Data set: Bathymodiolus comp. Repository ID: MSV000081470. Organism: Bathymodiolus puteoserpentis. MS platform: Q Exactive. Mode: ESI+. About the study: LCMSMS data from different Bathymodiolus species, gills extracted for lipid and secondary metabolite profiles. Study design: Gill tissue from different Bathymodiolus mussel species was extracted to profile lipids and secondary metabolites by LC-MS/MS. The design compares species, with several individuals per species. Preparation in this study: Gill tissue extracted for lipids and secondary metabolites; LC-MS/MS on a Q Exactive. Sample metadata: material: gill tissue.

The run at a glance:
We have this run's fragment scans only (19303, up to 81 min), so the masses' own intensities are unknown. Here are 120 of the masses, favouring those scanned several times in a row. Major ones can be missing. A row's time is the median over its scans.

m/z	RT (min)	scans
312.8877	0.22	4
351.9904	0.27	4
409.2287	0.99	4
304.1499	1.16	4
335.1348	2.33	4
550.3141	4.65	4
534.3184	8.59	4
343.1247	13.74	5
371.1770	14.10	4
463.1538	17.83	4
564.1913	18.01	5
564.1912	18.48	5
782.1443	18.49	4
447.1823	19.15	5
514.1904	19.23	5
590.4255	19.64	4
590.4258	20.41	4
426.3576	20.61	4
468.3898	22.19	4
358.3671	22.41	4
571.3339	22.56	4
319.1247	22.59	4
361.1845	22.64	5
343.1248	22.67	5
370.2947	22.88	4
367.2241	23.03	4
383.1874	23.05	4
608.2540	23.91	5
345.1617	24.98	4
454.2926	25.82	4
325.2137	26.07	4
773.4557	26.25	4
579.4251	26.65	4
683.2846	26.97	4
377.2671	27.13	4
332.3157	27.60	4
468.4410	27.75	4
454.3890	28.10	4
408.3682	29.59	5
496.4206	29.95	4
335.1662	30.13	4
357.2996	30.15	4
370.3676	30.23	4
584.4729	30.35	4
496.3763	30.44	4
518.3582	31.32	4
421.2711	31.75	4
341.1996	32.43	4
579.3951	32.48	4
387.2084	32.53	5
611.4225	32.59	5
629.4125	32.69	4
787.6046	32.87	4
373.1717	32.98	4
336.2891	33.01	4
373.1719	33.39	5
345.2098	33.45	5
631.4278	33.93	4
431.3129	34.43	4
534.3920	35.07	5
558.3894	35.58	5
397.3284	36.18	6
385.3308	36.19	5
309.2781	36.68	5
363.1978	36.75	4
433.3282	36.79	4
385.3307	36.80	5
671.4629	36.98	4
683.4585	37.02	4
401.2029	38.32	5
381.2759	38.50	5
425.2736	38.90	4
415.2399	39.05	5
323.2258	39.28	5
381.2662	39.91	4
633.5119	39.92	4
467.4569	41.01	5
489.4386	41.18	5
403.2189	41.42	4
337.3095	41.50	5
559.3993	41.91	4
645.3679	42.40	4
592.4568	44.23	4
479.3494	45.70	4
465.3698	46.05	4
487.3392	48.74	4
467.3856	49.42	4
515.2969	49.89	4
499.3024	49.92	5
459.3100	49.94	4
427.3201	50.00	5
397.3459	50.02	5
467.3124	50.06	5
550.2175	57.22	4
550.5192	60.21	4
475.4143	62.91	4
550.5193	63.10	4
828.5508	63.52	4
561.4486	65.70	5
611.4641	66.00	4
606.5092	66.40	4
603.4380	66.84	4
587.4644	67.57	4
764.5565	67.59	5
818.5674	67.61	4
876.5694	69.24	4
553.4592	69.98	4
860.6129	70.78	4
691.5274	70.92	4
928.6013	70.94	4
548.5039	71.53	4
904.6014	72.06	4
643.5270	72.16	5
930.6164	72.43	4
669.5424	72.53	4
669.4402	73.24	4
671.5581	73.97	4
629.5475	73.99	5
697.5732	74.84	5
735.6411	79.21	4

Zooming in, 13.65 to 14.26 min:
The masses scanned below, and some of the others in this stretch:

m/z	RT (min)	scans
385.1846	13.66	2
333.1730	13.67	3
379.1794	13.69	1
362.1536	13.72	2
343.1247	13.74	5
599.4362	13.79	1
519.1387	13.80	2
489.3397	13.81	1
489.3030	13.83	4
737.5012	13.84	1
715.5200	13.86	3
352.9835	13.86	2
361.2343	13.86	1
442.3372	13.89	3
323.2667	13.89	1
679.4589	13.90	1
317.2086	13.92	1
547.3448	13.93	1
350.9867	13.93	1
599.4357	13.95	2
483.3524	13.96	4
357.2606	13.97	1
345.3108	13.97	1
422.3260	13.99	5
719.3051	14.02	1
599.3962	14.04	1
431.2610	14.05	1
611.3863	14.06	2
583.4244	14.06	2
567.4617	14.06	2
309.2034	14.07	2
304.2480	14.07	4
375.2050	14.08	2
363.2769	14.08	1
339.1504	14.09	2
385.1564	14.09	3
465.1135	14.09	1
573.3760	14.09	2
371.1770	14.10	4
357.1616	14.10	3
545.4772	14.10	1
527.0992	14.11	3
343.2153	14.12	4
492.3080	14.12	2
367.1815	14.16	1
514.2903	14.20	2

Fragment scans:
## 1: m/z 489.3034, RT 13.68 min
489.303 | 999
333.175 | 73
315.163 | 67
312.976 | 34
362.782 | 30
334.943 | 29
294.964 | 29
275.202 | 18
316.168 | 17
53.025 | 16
Ion formula C23H46NaO9+; adduct and structure open. This ion alone may not settle the call.

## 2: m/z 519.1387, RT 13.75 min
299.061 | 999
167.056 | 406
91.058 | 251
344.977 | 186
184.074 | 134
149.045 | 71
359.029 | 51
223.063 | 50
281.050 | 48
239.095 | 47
Reads as siloxane background ion. Estimated probability 0.95.

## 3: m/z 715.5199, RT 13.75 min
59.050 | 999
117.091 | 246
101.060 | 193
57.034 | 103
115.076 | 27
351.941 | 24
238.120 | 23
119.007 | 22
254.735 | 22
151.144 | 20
[M+H]+ of C36H74O13, probably PPG (12), CC(O)COC(C)COC(C)COC(C)COC(C)COC(C)COC(C)COC(C)COC(C)COC(C)COC(C)COC(C)CO. Estimated probability 0.90. Class: Organooxygen compounds.
Assigned peaks:
117.091 C6H13O2+
101.060 C5H9O2+
59.050 C3H7O+
57.034 C3H5O+
Chance of each structure for C36H74O13 [M+H]+:
PPG (12), CC(O)COC(C)COC(C)COC(C)COC(C)COC(C)COC(C)COC(C)COC(C)COC(C)COC(C)COC(C)CO 0.90
something else 0.10

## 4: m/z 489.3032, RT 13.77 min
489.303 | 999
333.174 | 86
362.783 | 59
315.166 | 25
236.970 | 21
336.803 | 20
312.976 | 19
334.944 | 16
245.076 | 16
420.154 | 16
Ion formula C23H46NaO9+; adduct and structure open. This ion alone may not settle the call.

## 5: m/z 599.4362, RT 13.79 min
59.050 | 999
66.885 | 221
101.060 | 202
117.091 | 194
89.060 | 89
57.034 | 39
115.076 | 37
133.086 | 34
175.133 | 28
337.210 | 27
[M+H]+ of C30H62O11; a weak lead is CC(O)COC(C)COC(C)COC(C)COC(C)COCC(C)OCC(C)OCC(C)OCC(C)OCC(C)O or something close to it. Estimated probability 0.52. Class: Organooxygen compounds.
Assigned peaks:
117.091 C6H13O2+
101.060 C5H9O2+
89.060 C4H9O2+
59.050 C3H7O+

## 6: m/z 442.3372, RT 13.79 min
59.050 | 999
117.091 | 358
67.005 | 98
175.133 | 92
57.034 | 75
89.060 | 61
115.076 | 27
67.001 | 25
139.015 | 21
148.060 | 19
[M+NH4]+ of C21H44O8, probably PPG (7), CC(O)COC(C)COC(C)COC(C)COC(C)COC(C)COC(C)CO. Estimated probability 0.83. Class: Organooxygen compounds.
Assigned peaks:
175.133 C9H19O3+
117.091 C6H13O2+
89.060 C4H9O2+ (piece *COC(C)CO)
59.050 C3H7O+
57.034 C3H5O+
Chance of each structure for C21H44O8 [M+NH4]+:
PPG (7), CC(O)COC(C)COC(C)COC(C)COC(C)COC(C)COC(C)CO 0.83
CC(O)COCC(C)OCC(C)OCC(C)OCC(C)OCC(C)OCC(C)O 0.03
something else 0.14

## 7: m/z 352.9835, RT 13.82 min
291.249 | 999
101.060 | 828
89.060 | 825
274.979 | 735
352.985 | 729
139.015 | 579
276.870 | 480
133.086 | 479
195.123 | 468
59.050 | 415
Small ions: 101.060 C5H9O2+, 89.060 C4H9O2+, 59.050 C3H7O+. Commonly read as 89.060 (polyethylene glycol unit), though other structures fit. No confident formula. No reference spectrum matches.

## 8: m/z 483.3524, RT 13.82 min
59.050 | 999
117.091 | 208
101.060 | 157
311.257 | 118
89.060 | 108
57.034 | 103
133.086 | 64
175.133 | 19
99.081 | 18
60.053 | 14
[M+H]+ of C24H50O9; best candidate, uncertain: PPG (8), CC(O)COC(C)COC(C)COC(C)COC(C)COC(C)COC(C)COC(C)CO. Estimated probability 0.57.
Assigned peaks:
133.086 C6H13O3+
117.091 C6H13O2+
101.060 C5H9O2+
89.060 C4H9O2+
59.050 C3H7O+
57.034 C3H5O+
Chance of each structure for C24H50O9 [M+H]+:
PPG (8), CC(O)COC(C)COC(C)COC(C)COC(C)COC(C)COC(C)COC(C)CO 0.57
something else 0.43

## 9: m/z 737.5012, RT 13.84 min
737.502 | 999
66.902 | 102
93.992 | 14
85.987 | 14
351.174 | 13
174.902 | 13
Ion formula C36H74NaO13+; adduct and structure open. This ion alone may not settle the call.

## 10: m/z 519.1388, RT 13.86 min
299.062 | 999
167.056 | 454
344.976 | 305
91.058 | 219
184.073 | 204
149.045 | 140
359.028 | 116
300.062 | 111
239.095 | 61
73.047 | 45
Reads as siloxane background ion. Estimated probability 0.95.

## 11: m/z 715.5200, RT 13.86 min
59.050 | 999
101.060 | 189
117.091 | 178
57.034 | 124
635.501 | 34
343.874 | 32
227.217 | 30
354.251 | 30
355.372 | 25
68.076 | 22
[M+H]+ of C36H74O13, probably PPG (12), CC(O)COC(C)COC(C)COC(C)COC(C)COC(C)COC(C)COC(C)COC(C)COC(C)COC(C)COC(C)CO. Estimated probability 0.89. Class: Organooxygen compounds.
Assigned peaks:
117.091 C6H13O2+
101.060 C5H9O2+
59.050 C3H7O+
57.034 C3H5O+
Chance of each structure for C36H74O13 [M+H]+:
PPG (12), CC(O)COC(C)COC(C)COC(C)COC(C)COC(C)COC(C)COC(C)COC(C)COC(C)COC(C)COC(C)CO 0.89
something else 0.11

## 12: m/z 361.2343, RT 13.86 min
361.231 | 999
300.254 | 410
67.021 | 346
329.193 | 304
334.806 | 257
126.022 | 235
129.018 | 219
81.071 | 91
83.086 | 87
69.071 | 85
Small ions: 83.086 C6H11+, 81.071 C6H9+, 69.071 C5H9+. No confident formula. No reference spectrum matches.

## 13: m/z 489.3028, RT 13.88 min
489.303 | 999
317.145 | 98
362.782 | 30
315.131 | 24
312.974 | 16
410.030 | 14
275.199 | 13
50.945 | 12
Ion formula C23H46NaO9+; adduct and structure open. This ion alone may not settle the call.

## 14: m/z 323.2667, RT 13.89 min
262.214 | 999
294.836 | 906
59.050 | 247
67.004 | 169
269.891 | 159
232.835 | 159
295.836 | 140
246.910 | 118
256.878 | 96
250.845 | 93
Small ions: 59.050 C3H7O+. No confident formula. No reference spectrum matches.

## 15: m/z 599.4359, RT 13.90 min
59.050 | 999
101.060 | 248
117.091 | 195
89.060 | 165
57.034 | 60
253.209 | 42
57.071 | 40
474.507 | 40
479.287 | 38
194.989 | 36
[M+H]+ of C30H62O11; a weak lead is CC(O)COC(C)COC(C)COC(C)COC(C)COCC(C)OCC(C)OCC(C)OCC(C)OCC(C)O or something close to it. Estimated probability 0.52. Class: Organooxygen compounds.
Assigned peaks:
117.091 C6H13O2+
101.060 C5H9O2+
89.060 C4H9O2+
59.050 C3H7O+
57.034 C3H5O+

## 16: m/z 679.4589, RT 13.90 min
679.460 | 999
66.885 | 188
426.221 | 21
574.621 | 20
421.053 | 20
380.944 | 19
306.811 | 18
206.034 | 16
Ion formula C33H68NaO12+; adduct and structure open. This ion alone may not settle the call.

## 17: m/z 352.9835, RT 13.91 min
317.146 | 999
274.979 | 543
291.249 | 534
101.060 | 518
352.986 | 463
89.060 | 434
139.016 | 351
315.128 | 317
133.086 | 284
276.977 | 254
Small ions: 133.086 C6H13O3+, 101.060 C5H9O2+, 89.060 C4H9O2+. Commonly read as 133.086 (polyethylene glycol unit), 89.060 (polyethylene glycol unit), though other structures fit. No confident formula. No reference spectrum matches.

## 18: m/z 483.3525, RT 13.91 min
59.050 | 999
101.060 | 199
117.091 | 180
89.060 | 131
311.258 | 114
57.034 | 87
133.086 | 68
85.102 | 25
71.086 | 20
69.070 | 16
[M+H]+ of C24H50O9; best candidate, uncertain: PPG (8), CC(O)COC(C)COC(C)COC(C)COC(C)COC(C)COC(C)COC(C)CO. Estimated probability 0.57. Class: Organooxygen compounds.
Assigned peaks:
133.086 C6H13O3+
117.091 C6H13O2+
101.060 C5H9O2+
89.060 C4H9O2+
59.050 C3H7O+
57.034 C3H5O+
Chance of each structure for C24H50O9 [M+H]+:
PPG (8), CC(O)COC(C)COC(C)COC(C)COC(C)COC(C)COC(C)COC(C)CO 0.57
something else 0.43

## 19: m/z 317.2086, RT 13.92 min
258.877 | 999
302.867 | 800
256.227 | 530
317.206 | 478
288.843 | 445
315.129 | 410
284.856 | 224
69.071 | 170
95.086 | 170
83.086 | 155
Small ions: 95.086 C7H11+, 83.086 C6H11+, 69.071 C5H9+. No confident formula. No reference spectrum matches.

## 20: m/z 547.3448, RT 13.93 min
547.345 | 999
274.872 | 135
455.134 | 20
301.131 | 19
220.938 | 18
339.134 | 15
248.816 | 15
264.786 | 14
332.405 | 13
Ion formula C26H52NaO10+; adduct and structure open. This ion alone may not settle the call.

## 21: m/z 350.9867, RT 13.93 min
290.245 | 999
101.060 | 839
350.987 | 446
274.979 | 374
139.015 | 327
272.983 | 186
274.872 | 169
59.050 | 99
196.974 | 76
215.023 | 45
Small ions: 101.060 C5H9O2+, 59.050 C3H7O+. No confident formula. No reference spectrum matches.

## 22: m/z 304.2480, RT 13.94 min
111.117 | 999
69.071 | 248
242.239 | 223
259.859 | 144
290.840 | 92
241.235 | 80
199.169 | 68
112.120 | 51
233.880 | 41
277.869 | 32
[M+NH4]+ of C16H30O4; best candidate, uncertain: 2,2,4-Trimethyl-1,3-pentadienol diisobutyrate, CC(C)C(=O)OCC(C)(C)C(OC(=O)C(C)C)C(C)C. Estimated probability 0.69.
Assigned peaks:
199.169 C12H23O2+
111.117 C8H15+
69.071 C5H9+
Chance of each structure for C16H30O4 [M+NH4]+:
2,2,4-Trimethyl-1,3-pentadienol diisobutyrate, CC(C)C(=O)OCC(C)(C)C(OC(=O)C(C)C)C(C)C 0.69
(3-butanoyloxy-2,2,4-trimethylpentyl) butanoate, CCCC(=O)OCC(C)(C)C(OC(=O)CCC)C(C)C 0.05
something else 0.26

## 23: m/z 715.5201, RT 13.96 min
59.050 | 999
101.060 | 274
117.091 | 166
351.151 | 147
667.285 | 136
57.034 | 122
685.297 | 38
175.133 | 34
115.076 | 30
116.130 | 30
[M+H]+ of C36H74O13, probably PPG (12), CC(O)COC(C)COC(C)COC(C)COC(C)COC(C)COC(C)COC(C)COC(C)COC(C)COC(C)COC(C)CO. Estimated probability 0.87.
Assigned peaks:
117.091 C6H13O2+
101.060 C5H9O2+
59.050 C3H7O+
57.034 C3H5O+
Chance of each structure for C36H74O13 [M+H]+:
PPG (12), CC(O)COC(C)COC(C)COC(C)COC(C)COC(C)COC(C)COC(C)COC(C)COC(C)COC(C)COC(C)CO 0.87
something else 0.13

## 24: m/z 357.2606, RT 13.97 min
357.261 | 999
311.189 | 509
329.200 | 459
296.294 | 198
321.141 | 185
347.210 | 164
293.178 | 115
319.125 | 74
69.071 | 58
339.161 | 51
Small ions: 69.071 C5H9+. No confident formula. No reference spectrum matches.

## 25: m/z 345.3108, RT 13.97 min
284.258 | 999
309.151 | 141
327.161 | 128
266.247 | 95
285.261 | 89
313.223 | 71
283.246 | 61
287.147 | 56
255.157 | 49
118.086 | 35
Tentative formulas, best first: C19H41N2O3+ 0.11. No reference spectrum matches.

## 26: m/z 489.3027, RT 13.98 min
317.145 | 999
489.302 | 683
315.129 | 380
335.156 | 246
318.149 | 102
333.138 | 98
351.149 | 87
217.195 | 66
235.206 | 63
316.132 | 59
Ion formula probably C23H46NaO9+. This ion alone may not settle the call. Some main peaks are unassigned, so the spectrum may be mixed.

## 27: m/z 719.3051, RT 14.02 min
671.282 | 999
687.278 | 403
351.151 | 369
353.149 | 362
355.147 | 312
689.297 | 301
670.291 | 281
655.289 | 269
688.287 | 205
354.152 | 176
Precursor loses CH2O to 689.297. No confident formula. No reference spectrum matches.

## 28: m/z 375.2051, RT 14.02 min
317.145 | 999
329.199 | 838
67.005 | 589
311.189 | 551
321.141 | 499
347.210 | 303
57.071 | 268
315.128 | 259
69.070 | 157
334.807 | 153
Precursor loses CO to 347.210, CH2O2 + H2O to 311.189. Small ions: 69.070 C5H9+, 57.071 C4H9+. No confident formula. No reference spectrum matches.

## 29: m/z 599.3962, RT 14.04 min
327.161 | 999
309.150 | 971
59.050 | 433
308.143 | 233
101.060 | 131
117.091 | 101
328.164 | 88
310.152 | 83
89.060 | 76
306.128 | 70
Small ions: 117.091 C6H13O2+, 101.060 C5H9O2+, 89.060 C4H9O2+. No confident formula. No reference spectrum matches.

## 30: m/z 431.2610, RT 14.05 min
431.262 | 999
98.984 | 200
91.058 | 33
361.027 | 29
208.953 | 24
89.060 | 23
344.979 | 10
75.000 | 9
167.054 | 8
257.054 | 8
Ion formula C20H40NaO8+; adduct and structure open. This ion alone may not settle the call. Estimated probability 0.91.
Assigned peaks:
431.262 C20H40NaO8+ (precursor)
89.060 C4H9O2+

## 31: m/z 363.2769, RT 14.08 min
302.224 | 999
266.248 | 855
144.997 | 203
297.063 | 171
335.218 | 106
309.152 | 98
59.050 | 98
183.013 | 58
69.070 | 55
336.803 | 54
Small ions: 69.070 C5H9+, 59.050 C3H7O+. No confident formula. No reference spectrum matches.

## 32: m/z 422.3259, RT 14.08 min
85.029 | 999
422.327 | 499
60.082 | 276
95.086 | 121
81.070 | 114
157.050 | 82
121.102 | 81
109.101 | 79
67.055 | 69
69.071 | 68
Ion formula C25H44NO4+; adduct and structure open. Estimated probability 1.00. Class: Fatty Acyls.
Assigned peaks:
422.327 C25H44NO4+ (precursor)
157.050 C7H9O4+
121.102 C9H13+
109.101 C8H13+
95.086 C7H11+
85.029 C4H5O2+
81.070 C6H9+
69.071 C5H9+
67.055 C5H7+
60.082 C3H10N+

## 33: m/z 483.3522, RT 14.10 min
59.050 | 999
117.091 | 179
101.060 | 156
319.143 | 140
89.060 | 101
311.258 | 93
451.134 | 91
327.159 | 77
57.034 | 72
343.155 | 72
Likely PPG (8), CC(O)COC(C)COC(C)COC(C)COC(C)COC(C)COC(C)COC(C)CO or a close isomer (C24H50O9, [M+H]+). Estimated probability 0.86.
Assigned peaks:
117.091 C6H13O2+
101.060 C5H9O2+
89.060 C4H9O2+
59.050 C3H7O+
57.034 C3H5O+
Chance of each structure for C24H50O9 [M+H]+:
PPG (8), CC(O)COC(C)COC(C)COC(C)COC(C)COC(C)COC(C)COC(C)CO 0.21
CC(O)COC(C)COC(C)COC(C)COCC(C)OCC(C)OCC(C)OCC(C)O 0.12
something else 0.67

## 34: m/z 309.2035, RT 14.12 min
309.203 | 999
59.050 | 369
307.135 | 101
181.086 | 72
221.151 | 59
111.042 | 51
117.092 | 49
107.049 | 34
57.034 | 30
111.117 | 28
[M+Na]+ of C16H30O4; best candidate, uncertain: 2,2,4-Trimethyl-1,3-pentadienol diisobutyrate, CC(C)C(=O)OCC(C)(C)C(OC(=O)C(C)C)C(C)C. Estimated probability 0.51.
Assigned peaks:
309.203 C16H30NaO4+ (precursor)
221.151 C12H22NaO2+ (loss of C4H8O2)
117.092 C6H13O2+
111.117 C8H15+
111.042 C4H8NaO2+
107.049 C7H7O+
59.050 C3H7O+
57.034 C3H5O+
Chance of each structure for C16H30O4 [M+Na]+:
2,2,4-Trimethyl-1,3-pentadienol diisobutyrate, CC(C)C(=O)OCC(C)(C)C(OC(=O)C(C)C)C(C)C 0.51
something else 0.49

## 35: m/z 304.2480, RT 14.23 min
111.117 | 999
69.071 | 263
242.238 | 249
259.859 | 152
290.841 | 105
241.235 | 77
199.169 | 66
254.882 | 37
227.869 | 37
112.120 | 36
[M+NH4]+ of C16H30O4; best candidate, uncertain: 2,2,4-Trimethyl-1,3-pentadienol diisobutyrate, CC(C)C(=O)OCC(C)(C)C(OC(=O)C(C)C)C(C)C. Estimated probability 0.69.
Assigned peaks:
199.169 C12H23O2+
111.117 C8H15+
69.071 C5H9+
Chance of each structure for C16H30O4 [M+NH4]+:
2,2,4-Trimethyl-1,3-pentadienol diisobutyrate, CC(C)C(=O)OCC(C)(C)C(OC(=O)C(C)C)C(C)C 0.69
(3-butanoyloxy-2,2,4-trimethylpentyl) butanoate, CCCC(=O)OCC(C)(C)C(OC(=O)CCC)C(C)C 0.05
something else 0.26

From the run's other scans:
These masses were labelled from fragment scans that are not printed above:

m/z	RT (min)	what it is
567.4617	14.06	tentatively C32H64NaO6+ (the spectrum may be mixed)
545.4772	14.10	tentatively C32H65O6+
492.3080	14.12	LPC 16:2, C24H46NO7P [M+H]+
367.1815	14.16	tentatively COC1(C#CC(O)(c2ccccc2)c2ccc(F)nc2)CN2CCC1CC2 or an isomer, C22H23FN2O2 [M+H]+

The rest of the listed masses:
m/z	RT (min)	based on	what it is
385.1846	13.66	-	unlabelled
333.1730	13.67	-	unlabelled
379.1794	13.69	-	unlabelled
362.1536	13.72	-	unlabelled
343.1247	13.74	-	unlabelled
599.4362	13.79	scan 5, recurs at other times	tentatively CC(O)COC(C)COC(C)COC(C)COC(C)COCC(C)OCC(C)OCC(C)OCC(C)OCC(C)O or an isomer, C30H62O11 [M+H]+, usually a lab contaminant (perhaps background, or a peak's tail)
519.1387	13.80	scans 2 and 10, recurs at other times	probably a siloxane background ion (perhaps background, or a peak's tail)
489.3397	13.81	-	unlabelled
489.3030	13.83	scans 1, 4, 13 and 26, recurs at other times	probably C23H46NaO9+ (perhaps background, or a peak's tail)
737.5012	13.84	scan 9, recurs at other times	probably C36H74NaO13+ (perhaps background, or a peak's tail)
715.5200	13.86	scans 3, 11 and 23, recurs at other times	likely PPG (12), C36H74O13 [M+H]+, usually a lab contaminant (perhaps background, or a peak's tail)
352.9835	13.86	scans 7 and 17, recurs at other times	unlabelled (perhaps background, or a peak's tail)
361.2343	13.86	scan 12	unlabelled
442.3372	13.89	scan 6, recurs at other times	likely PPG (7), C21H44O8 [M+NH4]+, usually a lab contaminant (perhaps background, or a peak's tail)
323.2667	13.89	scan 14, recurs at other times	unlabelled (perhaps background, or a peak's tail)
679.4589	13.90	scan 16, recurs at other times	probably C33H68NaO12+ (perhaps background, or a peak's tail)
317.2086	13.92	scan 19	unlabelled
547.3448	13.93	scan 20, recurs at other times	probably C26H52NaO10+ (perhaps background, or a peak's tail)
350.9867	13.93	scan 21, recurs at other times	unlabelled (perhaps background, or a peak's tail)
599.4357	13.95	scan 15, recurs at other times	tentatively CC(O)COC(C)COC(C)COC(C)COC(C)COCC(C)OCC(C)OCC(C)OCC(C)OCC(C)O or an isomer, C30H62O11 [M+H]+, usually a lab contaminant (perhaps background, or a peak's tail)
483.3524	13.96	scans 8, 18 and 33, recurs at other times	likely PPG (8) or an isomer, C24H50O9 [M+H]+, usually a lab contaminant (perhaps background, or a peak's tail)
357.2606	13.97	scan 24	unlabelled
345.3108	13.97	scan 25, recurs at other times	unlabelled (perhaps background, or a peak's tail)
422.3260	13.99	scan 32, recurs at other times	C25H44NO4+ (perhaps background, or a peak's tail)
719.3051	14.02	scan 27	unlabelled
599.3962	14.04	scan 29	unlabelled
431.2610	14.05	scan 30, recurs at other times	probably C20H40NaO8+ (perhaps background, or a peak's tail)
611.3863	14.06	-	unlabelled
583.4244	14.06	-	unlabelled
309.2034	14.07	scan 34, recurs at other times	tentatively 2,2,4-Trimethyl-1,3-pentadienol diisobutyrate, C16H30O4 [M+Na]+, usually a lab contaminant (perhaps background, or a peak's tail)
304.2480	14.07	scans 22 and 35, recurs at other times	tentatively 2,2,4-Trimethyl-1,3-pentadienol diisobutyrate, C16H30O4 [M+NH4]+, usually a lab contaminant (perhaps background, or a peak's tail)
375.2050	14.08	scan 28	unlabelled
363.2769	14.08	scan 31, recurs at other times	unlabelled (perhaps background, or a peak's tail)
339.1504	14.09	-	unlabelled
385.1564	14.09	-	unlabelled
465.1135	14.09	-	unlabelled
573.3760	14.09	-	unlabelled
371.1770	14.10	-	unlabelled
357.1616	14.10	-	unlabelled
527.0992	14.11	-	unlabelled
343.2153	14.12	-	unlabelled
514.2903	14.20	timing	probably [M+Na]+ of the molecule that gives 492.3080 (LPC 16:2)

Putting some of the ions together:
- At 14.12 min, 2 masses probably come from one molecule, LPC 16:2 (C24H46NO7P): 492.3080 [M+H]+ and 514.2903 [M+Na]+.